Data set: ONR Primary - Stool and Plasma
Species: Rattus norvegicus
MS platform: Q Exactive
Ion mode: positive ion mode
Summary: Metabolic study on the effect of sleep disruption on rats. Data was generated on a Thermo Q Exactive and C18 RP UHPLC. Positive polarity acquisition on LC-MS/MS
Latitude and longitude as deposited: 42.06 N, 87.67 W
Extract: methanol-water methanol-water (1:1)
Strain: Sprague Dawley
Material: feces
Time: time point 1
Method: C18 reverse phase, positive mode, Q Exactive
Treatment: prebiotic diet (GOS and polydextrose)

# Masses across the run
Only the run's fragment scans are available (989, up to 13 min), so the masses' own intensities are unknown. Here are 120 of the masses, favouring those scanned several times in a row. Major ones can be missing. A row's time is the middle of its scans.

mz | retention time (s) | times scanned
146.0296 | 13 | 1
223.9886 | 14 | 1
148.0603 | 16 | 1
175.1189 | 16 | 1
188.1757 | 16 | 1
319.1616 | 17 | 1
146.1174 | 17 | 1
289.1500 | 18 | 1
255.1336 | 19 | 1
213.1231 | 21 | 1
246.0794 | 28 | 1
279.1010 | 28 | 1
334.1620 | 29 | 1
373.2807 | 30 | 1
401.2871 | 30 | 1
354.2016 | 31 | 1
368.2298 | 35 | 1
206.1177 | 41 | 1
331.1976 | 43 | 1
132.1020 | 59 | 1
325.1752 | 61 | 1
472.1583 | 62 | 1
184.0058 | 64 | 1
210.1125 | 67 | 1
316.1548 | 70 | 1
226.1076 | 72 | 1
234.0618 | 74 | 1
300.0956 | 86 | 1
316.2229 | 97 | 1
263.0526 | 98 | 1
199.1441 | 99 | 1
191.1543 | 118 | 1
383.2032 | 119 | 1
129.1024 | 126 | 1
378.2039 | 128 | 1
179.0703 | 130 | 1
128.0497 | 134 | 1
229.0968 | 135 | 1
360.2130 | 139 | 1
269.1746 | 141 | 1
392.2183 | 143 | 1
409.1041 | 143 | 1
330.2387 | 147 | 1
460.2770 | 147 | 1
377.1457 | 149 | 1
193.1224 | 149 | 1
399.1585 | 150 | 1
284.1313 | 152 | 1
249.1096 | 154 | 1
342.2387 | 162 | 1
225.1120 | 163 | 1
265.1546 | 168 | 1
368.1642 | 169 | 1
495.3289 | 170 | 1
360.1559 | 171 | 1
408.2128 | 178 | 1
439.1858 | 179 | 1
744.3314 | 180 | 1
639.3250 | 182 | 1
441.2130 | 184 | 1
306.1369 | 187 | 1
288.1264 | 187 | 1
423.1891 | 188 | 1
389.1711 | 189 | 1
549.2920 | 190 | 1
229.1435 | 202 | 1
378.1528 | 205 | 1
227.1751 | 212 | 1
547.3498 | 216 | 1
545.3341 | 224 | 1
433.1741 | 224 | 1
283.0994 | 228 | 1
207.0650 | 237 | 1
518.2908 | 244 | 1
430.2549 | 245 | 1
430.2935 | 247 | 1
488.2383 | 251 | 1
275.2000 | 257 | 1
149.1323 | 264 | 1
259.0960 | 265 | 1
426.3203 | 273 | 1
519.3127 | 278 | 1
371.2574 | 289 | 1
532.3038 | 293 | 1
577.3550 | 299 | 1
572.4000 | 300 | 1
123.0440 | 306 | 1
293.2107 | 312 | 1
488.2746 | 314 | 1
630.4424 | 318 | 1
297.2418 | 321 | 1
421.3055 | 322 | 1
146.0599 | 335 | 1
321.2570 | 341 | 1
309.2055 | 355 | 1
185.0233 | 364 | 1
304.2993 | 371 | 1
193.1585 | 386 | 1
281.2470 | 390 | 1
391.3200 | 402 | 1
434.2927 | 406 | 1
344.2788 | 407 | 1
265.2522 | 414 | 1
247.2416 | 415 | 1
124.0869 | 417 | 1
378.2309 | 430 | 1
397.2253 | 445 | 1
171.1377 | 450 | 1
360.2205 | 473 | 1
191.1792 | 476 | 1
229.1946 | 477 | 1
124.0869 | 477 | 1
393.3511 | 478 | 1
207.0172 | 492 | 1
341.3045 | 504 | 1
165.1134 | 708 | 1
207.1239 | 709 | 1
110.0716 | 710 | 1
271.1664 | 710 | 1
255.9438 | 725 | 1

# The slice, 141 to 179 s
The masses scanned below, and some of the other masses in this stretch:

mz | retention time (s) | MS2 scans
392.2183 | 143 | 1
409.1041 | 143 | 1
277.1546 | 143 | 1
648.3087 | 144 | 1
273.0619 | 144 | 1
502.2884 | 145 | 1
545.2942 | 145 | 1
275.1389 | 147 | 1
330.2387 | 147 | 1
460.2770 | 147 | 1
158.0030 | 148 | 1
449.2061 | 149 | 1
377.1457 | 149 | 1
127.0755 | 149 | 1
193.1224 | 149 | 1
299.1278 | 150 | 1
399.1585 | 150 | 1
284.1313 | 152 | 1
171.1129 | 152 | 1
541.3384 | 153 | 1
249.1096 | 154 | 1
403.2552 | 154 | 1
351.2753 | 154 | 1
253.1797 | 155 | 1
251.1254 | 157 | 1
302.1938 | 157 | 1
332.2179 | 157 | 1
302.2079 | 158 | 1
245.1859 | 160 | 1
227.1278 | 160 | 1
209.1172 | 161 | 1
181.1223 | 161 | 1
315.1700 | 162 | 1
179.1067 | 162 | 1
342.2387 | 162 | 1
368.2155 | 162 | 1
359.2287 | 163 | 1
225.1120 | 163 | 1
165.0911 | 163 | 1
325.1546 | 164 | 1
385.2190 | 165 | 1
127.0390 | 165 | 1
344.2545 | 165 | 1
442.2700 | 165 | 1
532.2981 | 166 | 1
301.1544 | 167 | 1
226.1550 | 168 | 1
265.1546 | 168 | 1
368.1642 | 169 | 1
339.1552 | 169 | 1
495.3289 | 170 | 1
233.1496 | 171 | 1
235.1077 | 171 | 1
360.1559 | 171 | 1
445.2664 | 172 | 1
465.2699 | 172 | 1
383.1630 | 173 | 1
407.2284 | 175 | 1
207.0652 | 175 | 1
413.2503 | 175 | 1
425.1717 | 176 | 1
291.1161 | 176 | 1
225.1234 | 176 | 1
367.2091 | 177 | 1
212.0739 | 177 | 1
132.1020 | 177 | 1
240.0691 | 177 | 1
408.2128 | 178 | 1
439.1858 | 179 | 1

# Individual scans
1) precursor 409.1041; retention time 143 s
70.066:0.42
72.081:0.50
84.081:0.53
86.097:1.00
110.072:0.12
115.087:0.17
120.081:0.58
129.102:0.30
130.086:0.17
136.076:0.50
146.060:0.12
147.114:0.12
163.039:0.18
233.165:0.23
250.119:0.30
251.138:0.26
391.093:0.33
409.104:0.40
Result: Losses from the precursor: H2O to 391.093. Low-mass fragments fit 129.102 C6H13N2O+, 120.081 C8H10N+, 115.087 C5H11N2O+, 86.097 C5H12N+, 84.081 C5H10N+, 72.081 C4H10N+, 70.066 C4H8N+. Possible markers: 120.081 (phenylalanine immonium), 86.097 (leucine or isoleucine immonium), 84.081 (lysine or pipecolate immonium). Formula candidates: C16H22N2NaO7S+ 0.34.

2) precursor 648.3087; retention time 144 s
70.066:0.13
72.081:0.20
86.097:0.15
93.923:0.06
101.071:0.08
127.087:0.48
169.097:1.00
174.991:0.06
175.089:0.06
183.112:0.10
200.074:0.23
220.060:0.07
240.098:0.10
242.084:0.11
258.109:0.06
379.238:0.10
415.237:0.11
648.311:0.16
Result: Low-mass fragments fit 127.087 C6H11N2O+, 101.071 C4H9N2O+, 86.097 C5H12N+, 72.081 C4H10N+, 70.066 C4H8N+.

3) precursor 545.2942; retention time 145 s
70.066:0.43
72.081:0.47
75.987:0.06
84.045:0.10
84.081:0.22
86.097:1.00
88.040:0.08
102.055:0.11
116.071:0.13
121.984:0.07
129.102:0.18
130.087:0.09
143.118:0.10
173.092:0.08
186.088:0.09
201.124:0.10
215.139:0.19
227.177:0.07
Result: Low-mass fragments fit 173.092 C7H13N2O3+, 143.118 C7H15N2O+, 130.087 C6H12NO2+, 129.102 C6H13N2O+, 116.071 C5H10NO2+, 102.055 C4H8NO2+, 88.040 C3H6NO2+, 86.097 C5H12N+, 84.081 C5H10N+, 84.045 C4H6NO+, 72.081 C4H10N+, 70.066 C4H8N+. Possible markers: 86.097 (leucine or isoleucine immonium), 84.081 (lysine or pipecolate immonium), 70.066 (proline immonium).

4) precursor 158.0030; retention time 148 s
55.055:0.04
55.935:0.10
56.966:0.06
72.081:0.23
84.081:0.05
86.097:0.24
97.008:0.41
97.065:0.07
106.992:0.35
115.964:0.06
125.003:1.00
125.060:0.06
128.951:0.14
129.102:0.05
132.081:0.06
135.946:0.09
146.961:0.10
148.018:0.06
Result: No confident match or formula.

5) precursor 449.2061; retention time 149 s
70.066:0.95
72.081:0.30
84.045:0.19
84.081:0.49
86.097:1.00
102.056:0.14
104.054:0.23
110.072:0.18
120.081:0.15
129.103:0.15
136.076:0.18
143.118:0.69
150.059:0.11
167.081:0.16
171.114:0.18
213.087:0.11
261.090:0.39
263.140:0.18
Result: C18H33N4O7S+; most likely C18H32N4O7S as [M+H]+. No structure assigned. A better scan would help confirm this. (p = 0.79).
Peak assignments:
263.140 C14H19N2O3+
261.090 C10H17N2O4S+ loss of C8H16N2O3
213.087 C9H13N2O4+
171.114 C8H15N2O2+
167.081 C8H11N2O2+
150.059 C5H12NO2S+
143.118 C7H15N2O+
136.076 C8H10NO+
129.103 C6H13N2O+
120.081 C8H10N+
110.072 C5H8N3+
104.054 C4H10NS+
102.056 C4H8NO2+
86.097 C5H12N+
84.081 C5H10N+
84.045 C4H6NO+
72.081 C4H10N+
70.066 C4H8N+

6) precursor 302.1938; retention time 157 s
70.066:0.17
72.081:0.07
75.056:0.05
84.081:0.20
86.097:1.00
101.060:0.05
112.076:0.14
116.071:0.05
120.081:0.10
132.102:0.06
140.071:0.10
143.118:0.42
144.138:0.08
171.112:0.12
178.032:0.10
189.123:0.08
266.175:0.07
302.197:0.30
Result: Low-mass fragments fit 144.138 C8H18NO+, 132.102 C6H14NO2+, 120.081 C8H10N+, 101.060 C5H9O2+, 86.097 C5H12N+, 84.081 C5H10N+, 75.056 C2H7N2O+, 72.081 C4H10N+, 70.066 C4H8N+. Possible markers: 86.097 (leucine or isoleucine immonium), 84.081 (lysine or pipecolate immonium), 70.066 (proline immonium).

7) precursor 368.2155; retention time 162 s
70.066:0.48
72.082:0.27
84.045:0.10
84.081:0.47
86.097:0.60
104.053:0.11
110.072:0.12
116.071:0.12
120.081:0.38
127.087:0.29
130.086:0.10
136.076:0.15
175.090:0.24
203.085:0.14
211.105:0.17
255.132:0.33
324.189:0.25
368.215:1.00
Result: C16H31N3NaO5+; most likely C16H31N3O5 as [M+Na]+. No structure assigned. (p = 0.90).
Peak assignments:
368.215 C16H31N3NaO5+ (precursor)
324.189 C14H27N3NaO4+ loss of C2H4O
255.132 C10H20N2NaO4+ loss of C6H11NO
211.105 C8H16N2NaO3+ loss of C8H15NO2
136.076 C8H10NO+
130.086 C6H12NO2+
127.087 C6H11N2O+
120.081 C8H10N+
116.071 C5H10NO2+
110.072 C5H8N3+
86.097 C5H12N+
84.081 C5H10N+
84.045 C4H6NO+
72.082 C4H10N+
70.066 C4H8N+

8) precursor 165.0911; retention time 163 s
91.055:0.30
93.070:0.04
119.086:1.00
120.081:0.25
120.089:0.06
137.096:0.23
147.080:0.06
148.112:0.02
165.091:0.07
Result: The ion is best explained as C10H13O2+.
Peak assignments:
165.091 C10H13O2+ (precursor)
147.080 C10H11O+ loss of H2O
137.096 C9H13O+ loss of CO
119.086 C9H11+ loss of CH2O2
91.055 C7H7+ loss of C3H6O2

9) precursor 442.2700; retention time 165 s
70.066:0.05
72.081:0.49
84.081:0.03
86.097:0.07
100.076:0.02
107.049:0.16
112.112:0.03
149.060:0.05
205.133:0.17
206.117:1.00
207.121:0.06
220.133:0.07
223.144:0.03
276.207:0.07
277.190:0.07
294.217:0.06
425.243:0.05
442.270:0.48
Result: C25H36N3O4+; most likely C25H35N3O4 as [M+H]+. No structure assigned. (p = 0.97). Likely class: Phenols.
Peak assignments:
442.270 C25H36N3O4+ (precursor)
425.243 C25H33N2O4+ loss of NH3
294.217 C16H28N3O2+ loss of C9H8O2
277.190 C16H25N2O2+ loss of C9H11NO2
276.207 C16H26N3O+ loss of C9H10O3
220.133 C13H18NO2+
206.117 C12H16NO2+
205.133 C12H17N2O+
149.060 C9H9O2+
107.049 C7H7O+
86.097 C5H12N+
72.081 C4H10N+
70.066 C4H8N+
Chance of each structure for C25H35N3O4 [M+H]+:
NCCCCN(CCCNC(=O)CCc1ccc(O)cc1)C(=O)CCc1ccc(O)cc1 (in silico) (0.17)
O=C(CCc1ccc(O)cc1)NCCCCNCCCNC(=O)CCc1ccc(O)cc1 (in silico) (0.03)
not listed (0.80)

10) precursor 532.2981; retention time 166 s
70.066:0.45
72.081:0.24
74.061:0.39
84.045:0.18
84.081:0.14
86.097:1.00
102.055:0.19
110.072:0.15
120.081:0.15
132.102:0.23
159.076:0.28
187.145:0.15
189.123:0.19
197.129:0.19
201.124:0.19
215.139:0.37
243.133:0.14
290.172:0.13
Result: C23H42N5O9+; most likely C23H41N5O9 as [M+H]+. No structure assigned. A better scan would help confirm this. (p = 0.82).
Peak assignments:
290.172 C12H24N3O5+
243.133 C11H19N2O4+
215.139 C10H19N2O3+
201.124 C9H17N2O3+
197.129 C10H17N2O2+
189.123 C8H17N2O3+
187.145 C9H19N2O2+
159.076 C6H11N2O3+
132.102 C6H14NO2+
120.081 C8H10N+
110.072 C5H8N3+
102.055 C4H8NO2+
86.097 C5H12N+
84.081 C5H10N+
84.045 C4H6NO+
74.061 C3H8NO+
72.081 C4H10N+
70.066 C4H8N+

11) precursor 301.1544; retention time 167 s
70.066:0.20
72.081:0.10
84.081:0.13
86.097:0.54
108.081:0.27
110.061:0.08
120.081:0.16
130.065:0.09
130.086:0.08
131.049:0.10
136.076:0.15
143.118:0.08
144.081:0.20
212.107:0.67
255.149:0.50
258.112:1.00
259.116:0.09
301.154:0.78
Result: C17H21N2O3+; most likely C17H20N2O3 as [M+H]+. No structure assigned. (p = 0.77).
Peak assignments:
301.154 C17H21N2O3+ (precursor)
258.112 C15H16NO3+ loss of C2H5N
255.149 C16H19N2O+ loss of CH2O2
212.107 C14H14NO+ loss of C3H7NO2
144.081 C10H10N+ loss of C7H11NO3
143.118 C7H15N2O+ loss of C10H6O2
136.076 C8H10NO+ loss of C9H11NO2
131.049 C9H7O+ loss of C8H14N2O2
130.086 C6H12NO2+ loss of C11H9NO
130.065 C9H8N+ loss of C8H13NO3
120.081 C8H10N+ loss of C9H11NO3
110.061 C6H8NO+ loss of C11H13NO2
108.081 C7H10N+ loss of C10H11NO3
86.097 C5H12N+
84.081 C5H10N+
72.081 C4H10N+
70.066 C4H8N+

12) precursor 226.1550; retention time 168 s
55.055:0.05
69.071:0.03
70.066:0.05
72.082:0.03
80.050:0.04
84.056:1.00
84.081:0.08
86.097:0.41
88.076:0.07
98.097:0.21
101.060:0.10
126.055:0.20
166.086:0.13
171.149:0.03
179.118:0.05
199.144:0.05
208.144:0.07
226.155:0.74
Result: Ion formula probably C11H20N3O2+. (p = 0.61).
Peak assignments:
226.155 C11H20N3O2+ (precursor)
208.144 C11H18N3O+ loss of H2O
199.144 C10H19N2O2+ loss of HCN
179.118 C10H15N2O+ loss of CH5NO
166.086 C9H12NO2+ loss of C2H8N2
126.055 C6H8NO2+ loss of C5H12N2
101.060 C5H9O2+ loss of C6H11N3
98.097 C6H12N+ loss of C5H8N2O2
88.076 C4H10NO+ loss of C7H10N2O
86.097 C5H12N+ loss of C6H8N2O2
84.081 C5H10N+ loss of C6H10N2O2
84.056 C3H6N3+ loss of C8H14O2
70.066 C4H8N+ loss of C7H12N2O2
55.055 C4H7+ loss of C7H13N3O2
Chance of each structure for C11H19N3O2 [M+H]+:
CC(C)=CCCC(C(=O)O)C1CNC(N)=N1 (0.12)
CC1CCCC(C2CNC(N)=N2)C(=O)OC1 (0.03)
not listed (0.85)

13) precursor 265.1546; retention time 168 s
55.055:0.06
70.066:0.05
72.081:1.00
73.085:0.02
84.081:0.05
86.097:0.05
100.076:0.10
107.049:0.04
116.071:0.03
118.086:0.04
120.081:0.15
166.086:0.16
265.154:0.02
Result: C14H20N2O3, seen as [M+H]+. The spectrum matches Valylphenylalanine, CC(C)C(N)C(=O)NC(Cc1ccccc1)C(=O)O (MSI level 2). Compound class: Organic acids and derivatives > Carboxylic acids and derivatives.
Peak assignments:
265.154 C14H21N2O3+ (precursor)
166.086 C9H12NO2+ (piece *NC(Cc1ccccc1)C(=O)O)
120.081 C8H10N+ phenylalanine immonium
116.071 C5H10NO2+ loss of C9H11NO
107.049 C7H7O+ loss of C7H14N2O2
100.076 C5H10NO+ (piece *C(=O)C(N)C(C)C)
86.097 C5H12N+ loss of C9H9NO3
84.081 C5H10N+ loss of C9H11NO3
72.081 C4H10N+ valine immonium
70.066 C4H8N+ loss of C10H13NO3
55.055 C4H7+

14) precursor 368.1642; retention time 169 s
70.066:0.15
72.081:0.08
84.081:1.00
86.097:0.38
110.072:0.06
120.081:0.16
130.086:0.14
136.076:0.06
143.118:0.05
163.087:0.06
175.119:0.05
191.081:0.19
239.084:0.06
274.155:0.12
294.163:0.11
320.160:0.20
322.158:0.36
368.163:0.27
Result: Losses from the precursor: CH2O2 to 322.158. Low-mass fragments fit 136.076 C8H10NO+, 130.086 C6H12NO2+, 120.081 C8H10N+, 86.097 C5H12N+, 84.081 C5H10N+, 72.081 C4H10N+, 70.066 C4H8N+. Possible markers: 120.081 (phenylalanine immonium), 86.097 (leucine or isoleucine immonium), 84.081 (lysine or pipecolate immonium). Formula candidates: C17H26N3O4S+ 0.47.

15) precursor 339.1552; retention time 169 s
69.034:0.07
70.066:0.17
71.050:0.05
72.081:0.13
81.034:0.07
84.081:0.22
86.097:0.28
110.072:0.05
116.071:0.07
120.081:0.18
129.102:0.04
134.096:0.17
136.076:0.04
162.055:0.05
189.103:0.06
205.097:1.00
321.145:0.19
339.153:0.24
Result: C16H23N2O6+; most likely C16H22N2O6 as [M+H]+. No structure assigned. (p = 0.80).
Peak assignments:
339.153 C16H23N2O6+ (precursor)
321.145 C16H21N2O5+ loss of H2O
205.097 C11H13N2O2+ loss of C5H10O4
189.103 C11H13N2O+ loss of C5H10O5
162.055 C9H8NO2+ loss of C7H15NO4
136.076 C8H10NO+
134.096 C9H12N+
129.102 C6H13N2O+
120.081 C8H10N+
116.071 C5H10NO2+
86.097 C5H12N+
84.081 C5H10N+
81.034 C5H5O+
72.081 C4H10N+
71.050 C4H7O+
70.066 C4H8N+
69.034 C4H5O+
Chance of each structure for C16H22N2O6 [M+H]+:
Cc1cc2c(cc1C)n(CC(O)C(O)C(O)CO)c(=O)c(=O)n2C (in silico) (0.17)
not listed (0.83)

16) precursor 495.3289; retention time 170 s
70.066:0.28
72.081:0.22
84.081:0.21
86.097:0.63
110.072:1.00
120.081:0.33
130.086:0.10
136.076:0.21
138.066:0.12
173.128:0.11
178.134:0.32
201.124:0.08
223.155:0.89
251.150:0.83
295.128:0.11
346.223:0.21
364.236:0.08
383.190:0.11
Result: C24H43N6O5+; most likely C24H42N6O5 as [M+H]+. No structure assigned. (p = 0.85).
Peak assignments:
346.223 C18H28N5O2+ loss of C6H15NO3
251.150 C12H19N4O2+
201.124 C9H17N2O3+
178.134 C10H16N3+
173.128 C8H17N2O2+
138.066 C6H8N3O+
136.076 C8H10NO+
130.086 C6H12NO2+
120.081 C8H10N+
110.072 C5H8N3+
86.097 C5H12N+
84.081 C5H10N+
72.081 C4H10N+
70.066 C4H8N+

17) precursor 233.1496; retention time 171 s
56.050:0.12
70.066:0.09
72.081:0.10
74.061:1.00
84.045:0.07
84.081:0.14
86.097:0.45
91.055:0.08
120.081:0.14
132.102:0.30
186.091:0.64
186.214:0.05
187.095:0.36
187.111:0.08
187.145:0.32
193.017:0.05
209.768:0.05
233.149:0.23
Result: C10H21N2O4+; most likely C10H20N2O4 as [M+H]+. No structure assigned. (p = 0.93). Likely class: Carboxylic acids and derivatives.
Peak assignments:
233.149 C10H21N2O4+ (precursor)
187.145 C9H19N2O2+ loss of CH2O2
132.102 C6H14NO2+ loss of C4H7NO2
120.081 C8H10N+
91.055 C7H7+
86.097 C5H12N+ loss of C5H9NO4
84.081 C5H10N+ loss of C5H11NO4
84.045 C4H6NO+ loss of C6H15NO3
74.061 C3H8NO+ loss of C7H13NO3
72.081 C4H10N+ loss of C6H11NO4
70.066 C4H8N+ loss of C6H13NO4
56.050 C3H6N+ loss of C7H15NO4
Chance of each structure for C10H20N2O4 [M+H]+:
Threonylleucine, CC(C)CC(NC(=O)C(N)C(C)O)C(=O)O (0.07)
Thr-Ile, CCC(C)C(NC(=O)C(N)C(C)O)C(=O)O (0.06)
not listed (0.87)

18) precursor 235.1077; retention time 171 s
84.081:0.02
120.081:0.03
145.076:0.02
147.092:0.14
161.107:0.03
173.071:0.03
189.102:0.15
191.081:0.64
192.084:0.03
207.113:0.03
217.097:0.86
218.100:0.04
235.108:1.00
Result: Tentatively 4-(2-hydroxyethyl)-6,7-dimethyl-1H-quinoxaline-2,3-dione, Cc1cc2[nH]c(=O)c(=O)n(CCO)c2cc1C (C12H14N2O3, [M+H]+). (p = 0.56).
Peak assignments:
235.108 C12H15N2O3+ (precursor)
217.097 C12H13N2O2+ loss of H2O
191.081 C10H11N2O2+ loss of C2H4O
189.102 C11H13N2O+ loss of CH2O2
147.092 C9H11N2+ loss of C3H4O3
Chance of each structure for C12H14N2O3 [M+H]+:
4-(2-hydroxyethyl)-6,7-dimethyl-1H-quinoxaline-2,3-dione, Cc1cc2[nH]c(=O)c(=O)n(CCO)c2cc1C (0.56)
not listed (0.44)

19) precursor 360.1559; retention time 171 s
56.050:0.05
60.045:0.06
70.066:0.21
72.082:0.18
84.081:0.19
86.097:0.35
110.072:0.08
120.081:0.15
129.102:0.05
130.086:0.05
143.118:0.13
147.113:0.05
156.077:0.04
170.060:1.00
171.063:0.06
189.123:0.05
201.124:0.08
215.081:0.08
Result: Ion formula probably C18H22N3O5+. The call may need more than this one scan. (p = 0.57).
Peak assignments:
215.081 C12H11N2O2+ loss of C6H11NO3
201.124 C9H17N2O3+ loss of C9H5NO2
189.123 C8H17N2O3+ loss of C10H5NO2
170.060 C11H8NO+ loss of C7H14N2O4
156.077 C6H10N3O2+
147.113 C6H15N2O2+
143.118 C7H15N2O+
130.086 C6H12NO2+
129.102 C6H13N2O+
120.081 C8H10N+
110.072 C5H8N3+
86.097 C5H12N+
84.081 C5H10N+
72.082 C4H10N+
70.066 C4H8N+
60.045 C2H6NO+
56.050 C3H6N+

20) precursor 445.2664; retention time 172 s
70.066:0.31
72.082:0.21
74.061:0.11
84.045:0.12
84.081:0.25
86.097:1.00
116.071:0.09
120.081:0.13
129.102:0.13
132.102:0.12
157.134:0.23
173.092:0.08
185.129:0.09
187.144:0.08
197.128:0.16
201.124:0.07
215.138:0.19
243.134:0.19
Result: Ion formula probably C20H37N4O7+. A better scan would help confirm this. (p = 0.68).
Peak assignments:
243.134 C11H19N2O4+
215.138 C10H19N2O3+
201.124 C9H17N2O3+
197.128 C10H17N2O2+
187.144 C9H19N2O2+
185.129 C9H17N2O2+
173.092 C7H13N2O3+
157.134 C8H17N2O+
132.102 C6H14NO2+
129.102 C6H13N2O+
120.081 C8H10N+
116.071 C5H10NO2+
86.097 C5H12N+
84.081 C5H10N+
84.045 C4H6NO+
74.061 C3H8NO+
72.082 C4H10N+
70.066 C4H8N+

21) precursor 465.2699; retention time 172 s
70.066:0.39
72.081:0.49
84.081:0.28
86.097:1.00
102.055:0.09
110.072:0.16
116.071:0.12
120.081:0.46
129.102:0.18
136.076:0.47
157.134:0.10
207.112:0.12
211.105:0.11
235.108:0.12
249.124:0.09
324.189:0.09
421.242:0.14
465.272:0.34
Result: Ion formula probably C23H37N4O6+. (p = 0.71).
Peak assignments:
465.272 C23H37N4O6+ (precursor)
249.124 C13H17N2O3+
235.108 C12H15N2O3+
211.105 C5H15N4O5+
207.112 C11H15N2O2+
157.134 C8H17N2O+
136.076 C8H10NO+
129.102 C6H13N2O+
120.081 C8H10N+
116.071 C5H10NO2+
110.072 C5H8N3+
102.055 C4H8NO2+
86.097 C5H12N+
84.081 C5H10N+
72.081 C4H10N+
70.066 C4H8N+

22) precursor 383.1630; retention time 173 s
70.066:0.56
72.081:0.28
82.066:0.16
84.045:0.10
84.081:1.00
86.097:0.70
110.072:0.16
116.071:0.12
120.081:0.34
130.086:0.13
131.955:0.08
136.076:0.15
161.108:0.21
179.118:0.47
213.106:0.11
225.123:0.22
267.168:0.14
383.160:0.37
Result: Low-mass fragments fit 161.108 C10H13N2+, 136.076 C8H10NO+, 120.081 C8H10N+, 116.071 C5H10NO2+, 86.097 C5H12N+, 84.081 C5H10N+, 84.045 C4H6NO+, 82.066 C5H8N+, 72.081 C4H10N+, 70.066 C4H8N+. Possible markers: 136.076 (tyrosine immonium), 120.081 (phenylalanine immonium), 86.097 (leucine or isoleucine immonium). Formula candidates: C18H27N2O5S+ 0.22.

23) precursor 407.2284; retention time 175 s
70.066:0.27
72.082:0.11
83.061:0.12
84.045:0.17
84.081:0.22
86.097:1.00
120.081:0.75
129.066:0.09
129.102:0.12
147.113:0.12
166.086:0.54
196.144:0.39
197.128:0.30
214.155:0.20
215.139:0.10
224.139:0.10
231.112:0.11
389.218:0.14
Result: Tentatively Gln-Leu-Phe, CC(C)CC(NC(=O)C(N)CCC(N)=O)C(=O)NC(Cc1ccccc1)C(=O)O or a related isomer (C20H30N4O5, [M+H]+). (p = 0.52). Likely class: Polypeptides.
Peak assignments:
389.218 C20H29N4O4+ loss of H2O
231.112 C13H15N2O2+ loss of C7H16N2O3
224.139 C11H18N3O2+ loss of C9H13NO3
215.139 C10H19N2O3+ loss of C10H12N2O2
214.155 C10H20N3O2+ loss of C10H11NO3
197.128 C10H17N2O2+
196.144 C10H18N3O+
166.086 C9H12NO2+
147.113 C6H15N2O2+
129.102 C6H13N2O+
129.066 C5H9N2O2+
120.081 C8H10N+
86.097 C5H12N+
84.081 C5H10N+
84.045 C4H6NO+
83.061 C4H7N2+
72.082 C4H10N+
70.066 C4H8N+
Chance of each structure for C20H30N4O5 [M+H]+:
Gln-Leu-Phe, CC(C)CC(NC(=O)C(N)CCC(N)=O)C(=O)NC(Cc1ccccc1)C(=O)O (0.21)
Gln-Ile-Phe, CCC(C)C(NC(=O)C(N)CCC(N)=O)C(=O)NC(Cc1ccccc1)C(=O)O (0.07)
not listed (0.72)

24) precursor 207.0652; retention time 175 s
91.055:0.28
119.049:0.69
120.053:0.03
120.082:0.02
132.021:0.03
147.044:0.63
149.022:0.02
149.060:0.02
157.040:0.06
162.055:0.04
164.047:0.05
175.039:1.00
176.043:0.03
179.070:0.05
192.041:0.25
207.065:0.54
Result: C11H12O5, seen as [M+H-H2O]+. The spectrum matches Sinapic acid, O(C)c1cc(C=CC(=O)O)cc(OC)c1O (MSI level 2). Compound class: Cinnamic acids and derivatives.
Peak assignments:
207.065 C11H11O4+ (precursor)
192.041 C10H8O4+•
179.070 C10H11O3+ loss of CO
175.039 C10H7O3+ loss of CH4O
147.044 C9H7O2+ coumaroyl acylium
119.049 C8H7O+ loss of C3H4O3
91.055 C7H7+ benzyl/tropylium

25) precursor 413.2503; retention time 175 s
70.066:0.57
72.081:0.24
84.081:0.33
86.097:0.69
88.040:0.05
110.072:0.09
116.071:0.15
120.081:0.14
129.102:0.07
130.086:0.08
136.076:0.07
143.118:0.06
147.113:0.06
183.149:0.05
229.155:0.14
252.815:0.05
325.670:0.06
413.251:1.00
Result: Low-mass fragments fit 147.113 C6H15N2O2+, 129.102 C6H13N2O+, 120.081 C8H10N+, 116.071 C5H10NO2+, 88.040 C3H6NO2+, 86.097 C5H12N+, 84.081 C5H10N+, 72.081 C4H10N+, 70.066 C4H8N+. Possible markers: 120.081 (phenylalanine immonium), 86.097 (leucine or isoleucine immonium), 84.081 (lysine or pipecolate immonium). Formula candidates: C18H33N6O5+ 0.14.

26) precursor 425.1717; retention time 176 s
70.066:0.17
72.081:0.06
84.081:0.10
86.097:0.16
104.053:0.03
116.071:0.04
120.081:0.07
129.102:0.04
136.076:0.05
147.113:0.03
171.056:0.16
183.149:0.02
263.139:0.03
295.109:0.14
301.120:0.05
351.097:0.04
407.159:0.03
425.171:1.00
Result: Low-mass fragments fit 147.113 C6H15N2O2+, 120.081 C8H10N+, 116.071 C5H10NO2+, 86.097 C5H12N+, 84.081 C5H10N+, 72.081 C4H10N+, 70.066 C4H8N+. Possible markers: 120.081 (phenylalanine immonium), 86.097 (leucine or isoleucine immonium), 84.081 (lysine or pipecolate immonium). Formula candidates: C23H25N2O6+ 0.29.

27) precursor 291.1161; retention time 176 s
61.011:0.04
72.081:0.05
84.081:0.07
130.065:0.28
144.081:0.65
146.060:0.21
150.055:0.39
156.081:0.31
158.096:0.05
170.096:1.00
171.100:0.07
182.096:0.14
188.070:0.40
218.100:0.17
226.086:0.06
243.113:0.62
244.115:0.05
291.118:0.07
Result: C15H19N2O2S+; most likely C15H18N2O2S as [M+H]+. No structure assigned. (p = 0.92).
Peak assignments:
291.118 C15H19N2O2S+ (precursor)
243.113 C14H15N2O2+ loss of CH4S
226.086 C14H12NO2+
218.100 C13H16NS+ loss of C2H3NO2
188.070 C11H10NO2+ loss of C4H9NS
182.096 C13H12N+ loss of C2H7NO2S
170.096 C12H12N+ loss of C3H7NO2S
158.096 C11H12N+ loss of C4H7NO2S
156.081 C11H10N+ loss of C4H9NO2S
150.055 C8H8NO2+ loss of C7H11NS
146.060 C9H8NO+ loss of C6H11NOS
144.081 C10H10N+ loss of C5H9NO2S
130.065 C9H8N+ loss of C6H11NO2S
84.081 C5H10N+
72.081 C4H10N+
61.011 C2H5S+
Chance of each structure for C15H18N2O2S [M+H]+:
CSCCC1NC(C(=O)O)Cc2c1[nH]c1ccccc21 (in silico) (0.19)
not listed (0.81)

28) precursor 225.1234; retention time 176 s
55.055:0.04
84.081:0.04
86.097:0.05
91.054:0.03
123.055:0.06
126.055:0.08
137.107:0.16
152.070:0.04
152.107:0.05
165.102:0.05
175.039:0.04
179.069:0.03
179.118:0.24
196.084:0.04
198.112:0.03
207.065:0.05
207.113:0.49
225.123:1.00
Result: Composition C11H17N2O3+; not identified further. (p = 0.99).
Peak assignments:
225.123 C11H17N2O3+ (precursor)
207.113 C11H15N2O2+ loss of H2O
198.112 C10H16NO3+ loss of HCN
179.118 C10H15N2O+ loss of CH2O2
165.102 C9H13N2O+ loss of C2H4O2
152.107 C9H14NO+ loss of C2H3NO2
152.070 C8H10NO2+ loss of C3H7NO
137.107 C8H13N2+ loss of C3H4O3
126.055 C6H8NO2+ loss of C5H9NO
123.055 C6H7N2O+ loss of C5H10O2
91.054 C7H7+ loss of C4H10N2O3
86.097 C5H12N+ loss of C6H5NO3
84.081 C5H10N+ loss of C6H7NO3
55.055 C4H7+ loss of C7H10N2O3

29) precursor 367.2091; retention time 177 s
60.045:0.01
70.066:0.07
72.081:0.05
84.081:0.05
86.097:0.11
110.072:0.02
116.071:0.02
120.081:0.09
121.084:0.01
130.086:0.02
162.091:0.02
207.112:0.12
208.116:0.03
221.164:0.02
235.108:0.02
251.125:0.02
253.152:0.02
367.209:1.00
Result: Low-mass fragments fit 120.081 C8H10N+, 116.071 C5H10NO2+, 86.097 C5H12N+, 84.081 C5H10N+, 72.081 C4H10N+, 70.066 C4H8N+, 60.045 C2H6NO+. Possible markers: 120.081 (phenylalanine immonium), 86.097 (leucine or isoleucine immonium), 84.081 (lysine or pipecolate immonium).

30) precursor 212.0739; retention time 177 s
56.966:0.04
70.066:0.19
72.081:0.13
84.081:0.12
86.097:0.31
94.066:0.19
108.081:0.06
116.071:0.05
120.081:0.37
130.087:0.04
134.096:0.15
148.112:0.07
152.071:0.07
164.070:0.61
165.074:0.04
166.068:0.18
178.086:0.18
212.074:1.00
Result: Ion formula probably C10H14NO2S+. (p = 0.61).
Peak assignments:
212.074 C10H14NO2S+ (precursor)
178.086 C10H12NO2+ loss of H2S
166.068 C9H12NS+ loss of CH2O2
164.070 C9H10NO2+ loss of CH4S
152.071 C8H10NO2+ loss of C2H4S
148.112 C10H14N+ loss of O2S
134.096 C9H12N+ loss of CH2O2S
130.087 C6H12NO2+ loss of C4H2S
120.081 C8H10N+ loss of C2H4O2S
116.071 C5H10NO2+ loss of C5H4S
108.081 C7H10N+ loss of C3H4O2S
94.066 C6H8N+ loss of C4H6O2S
84.081 C5H10N+ loss of C5H4O2S
72.081 C4H10N+ loss of C6H4O2S
70.066 C4H8N+ loss of C6H6O2S

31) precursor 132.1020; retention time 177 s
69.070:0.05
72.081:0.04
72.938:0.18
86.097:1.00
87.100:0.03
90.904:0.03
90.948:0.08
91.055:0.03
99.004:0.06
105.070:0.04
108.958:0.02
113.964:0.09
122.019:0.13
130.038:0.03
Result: C6H14NO2+; most likely C6H13NO2 as [M+H]+. No structure assigned. (p = 0.98). Likely class: Carboxylic acids and derivatives.
Peak assignments:
86.097 C5H12N+ loss of CH2O2
69.070 C5H9+ loss of CH5NO2
Chance of each structure for C6H13NO2 [M+H]+:
Leucine, CC(C)CC(N)C(=O)O (0.29)
Isoleucine, CCC(C)C(N)C(=O)O (0.12)
Norleucine, CCCCC(N)C(=O)O (0.05)
not listed (0.54)

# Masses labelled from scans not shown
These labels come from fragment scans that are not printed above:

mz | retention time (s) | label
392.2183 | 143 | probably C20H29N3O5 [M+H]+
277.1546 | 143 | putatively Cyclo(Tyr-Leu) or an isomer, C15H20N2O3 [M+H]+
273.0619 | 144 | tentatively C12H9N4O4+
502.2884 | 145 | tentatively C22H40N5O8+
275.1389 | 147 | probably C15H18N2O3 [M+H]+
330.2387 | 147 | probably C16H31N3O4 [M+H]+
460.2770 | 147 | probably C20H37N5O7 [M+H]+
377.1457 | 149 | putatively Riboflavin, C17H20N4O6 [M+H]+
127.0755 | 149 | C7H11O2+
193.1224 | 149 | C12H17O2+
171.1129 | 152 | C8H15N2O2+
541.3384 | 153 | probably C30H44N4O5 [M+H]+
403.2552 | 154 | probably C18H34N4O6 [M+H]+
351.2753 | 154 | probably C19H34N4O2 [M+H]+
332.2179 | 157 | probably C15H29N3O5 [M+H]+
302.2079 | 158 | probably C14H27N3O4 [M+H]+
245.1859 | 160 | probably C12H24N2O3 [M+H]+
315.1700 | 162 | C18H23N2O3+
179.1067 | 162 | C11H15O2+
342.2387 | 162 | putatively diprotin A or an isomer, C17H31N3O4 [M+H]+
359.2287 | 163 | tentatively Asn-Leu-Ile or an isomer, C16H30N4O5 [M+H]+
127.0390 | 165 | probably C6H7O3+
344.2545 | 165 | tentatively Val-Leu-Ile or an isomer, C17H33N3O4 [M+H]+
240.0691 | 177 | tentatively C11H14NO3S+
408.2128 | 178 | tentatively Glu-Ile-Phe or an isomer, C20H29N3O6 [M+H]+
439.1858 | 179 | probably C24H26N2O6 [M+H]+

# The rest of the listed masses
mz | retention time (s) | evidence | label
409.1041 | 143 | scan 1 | unassigned
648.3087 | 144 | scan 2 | unassigned
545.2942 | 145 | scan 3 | unassigned
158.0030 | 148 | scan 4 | unassigned
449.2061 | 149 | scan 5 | probably C18H32N4O7S [M+H]+
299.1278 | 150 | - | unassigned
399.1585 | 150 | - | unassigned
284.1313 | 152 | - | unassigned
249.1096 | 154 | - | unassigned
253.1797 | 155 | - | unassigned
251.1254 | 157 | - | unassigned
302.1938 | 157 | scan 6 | unassigned
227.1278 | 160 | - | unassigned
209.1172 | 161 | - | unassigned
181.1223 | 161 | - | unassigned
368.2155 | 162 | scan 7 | probably C16H31N3O5 [M+Na]+
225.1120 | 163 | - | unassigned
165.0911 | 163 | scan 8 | C10H13O2+
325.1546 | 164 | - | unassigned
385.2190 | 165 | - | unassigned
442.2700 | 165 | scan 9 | probably C25H35N3O4 [M+H]+
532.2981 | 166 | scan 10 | probably C23H41N5O9 [M+H]+
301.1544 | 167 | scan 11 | probably C17H20N2O3 [M+H]+
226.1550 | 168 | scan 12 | tentatively C11H20N3O2+
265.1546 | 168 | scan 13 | putatively Valylphenylalanine, C14H20N2O3 [M+H]+
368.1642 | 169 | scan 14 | unassigned
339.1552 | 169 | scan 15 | probably C16H22N2O6 [M+H]+
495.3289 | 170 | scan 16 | probably C24H42N6O5 [M+H]+
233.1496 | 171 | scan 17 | probably C10H20N2O4 [M+H]+
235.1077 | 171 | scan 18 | tentatively 4-(2-hydroxyethyl)-6,7-dimethyl-1H-quinoxaline-2,3-dione, C12H14N2O3 [M+H]+
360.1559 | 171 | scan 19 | tentatively C18H22N3O5+
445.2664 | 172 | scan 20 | tentatively C20H37N4O7+
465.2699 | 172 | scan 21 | tentatively C23H37N4O6+
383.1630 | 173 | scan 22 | unassigned
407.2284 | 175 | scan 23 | tentatively Gln-Leu-Phe or an isomer, C20H30N4O5 [M+H]+
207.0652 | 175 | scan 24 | putatively Sinapic acid, C11H12O5 [M+H-H2O]+
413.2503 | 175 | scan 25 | unassigned
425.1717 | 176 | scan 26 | unassigned
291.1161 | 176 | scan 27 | probably C15H18N2O2S [M+H]+
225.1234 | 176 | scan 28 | C11H17N2O3+
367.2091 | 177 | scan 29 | unassigned
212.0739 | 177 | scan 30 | tentatively C10H14NO2S+
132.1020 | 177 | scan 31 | probably C6H13NO2 [M+H]+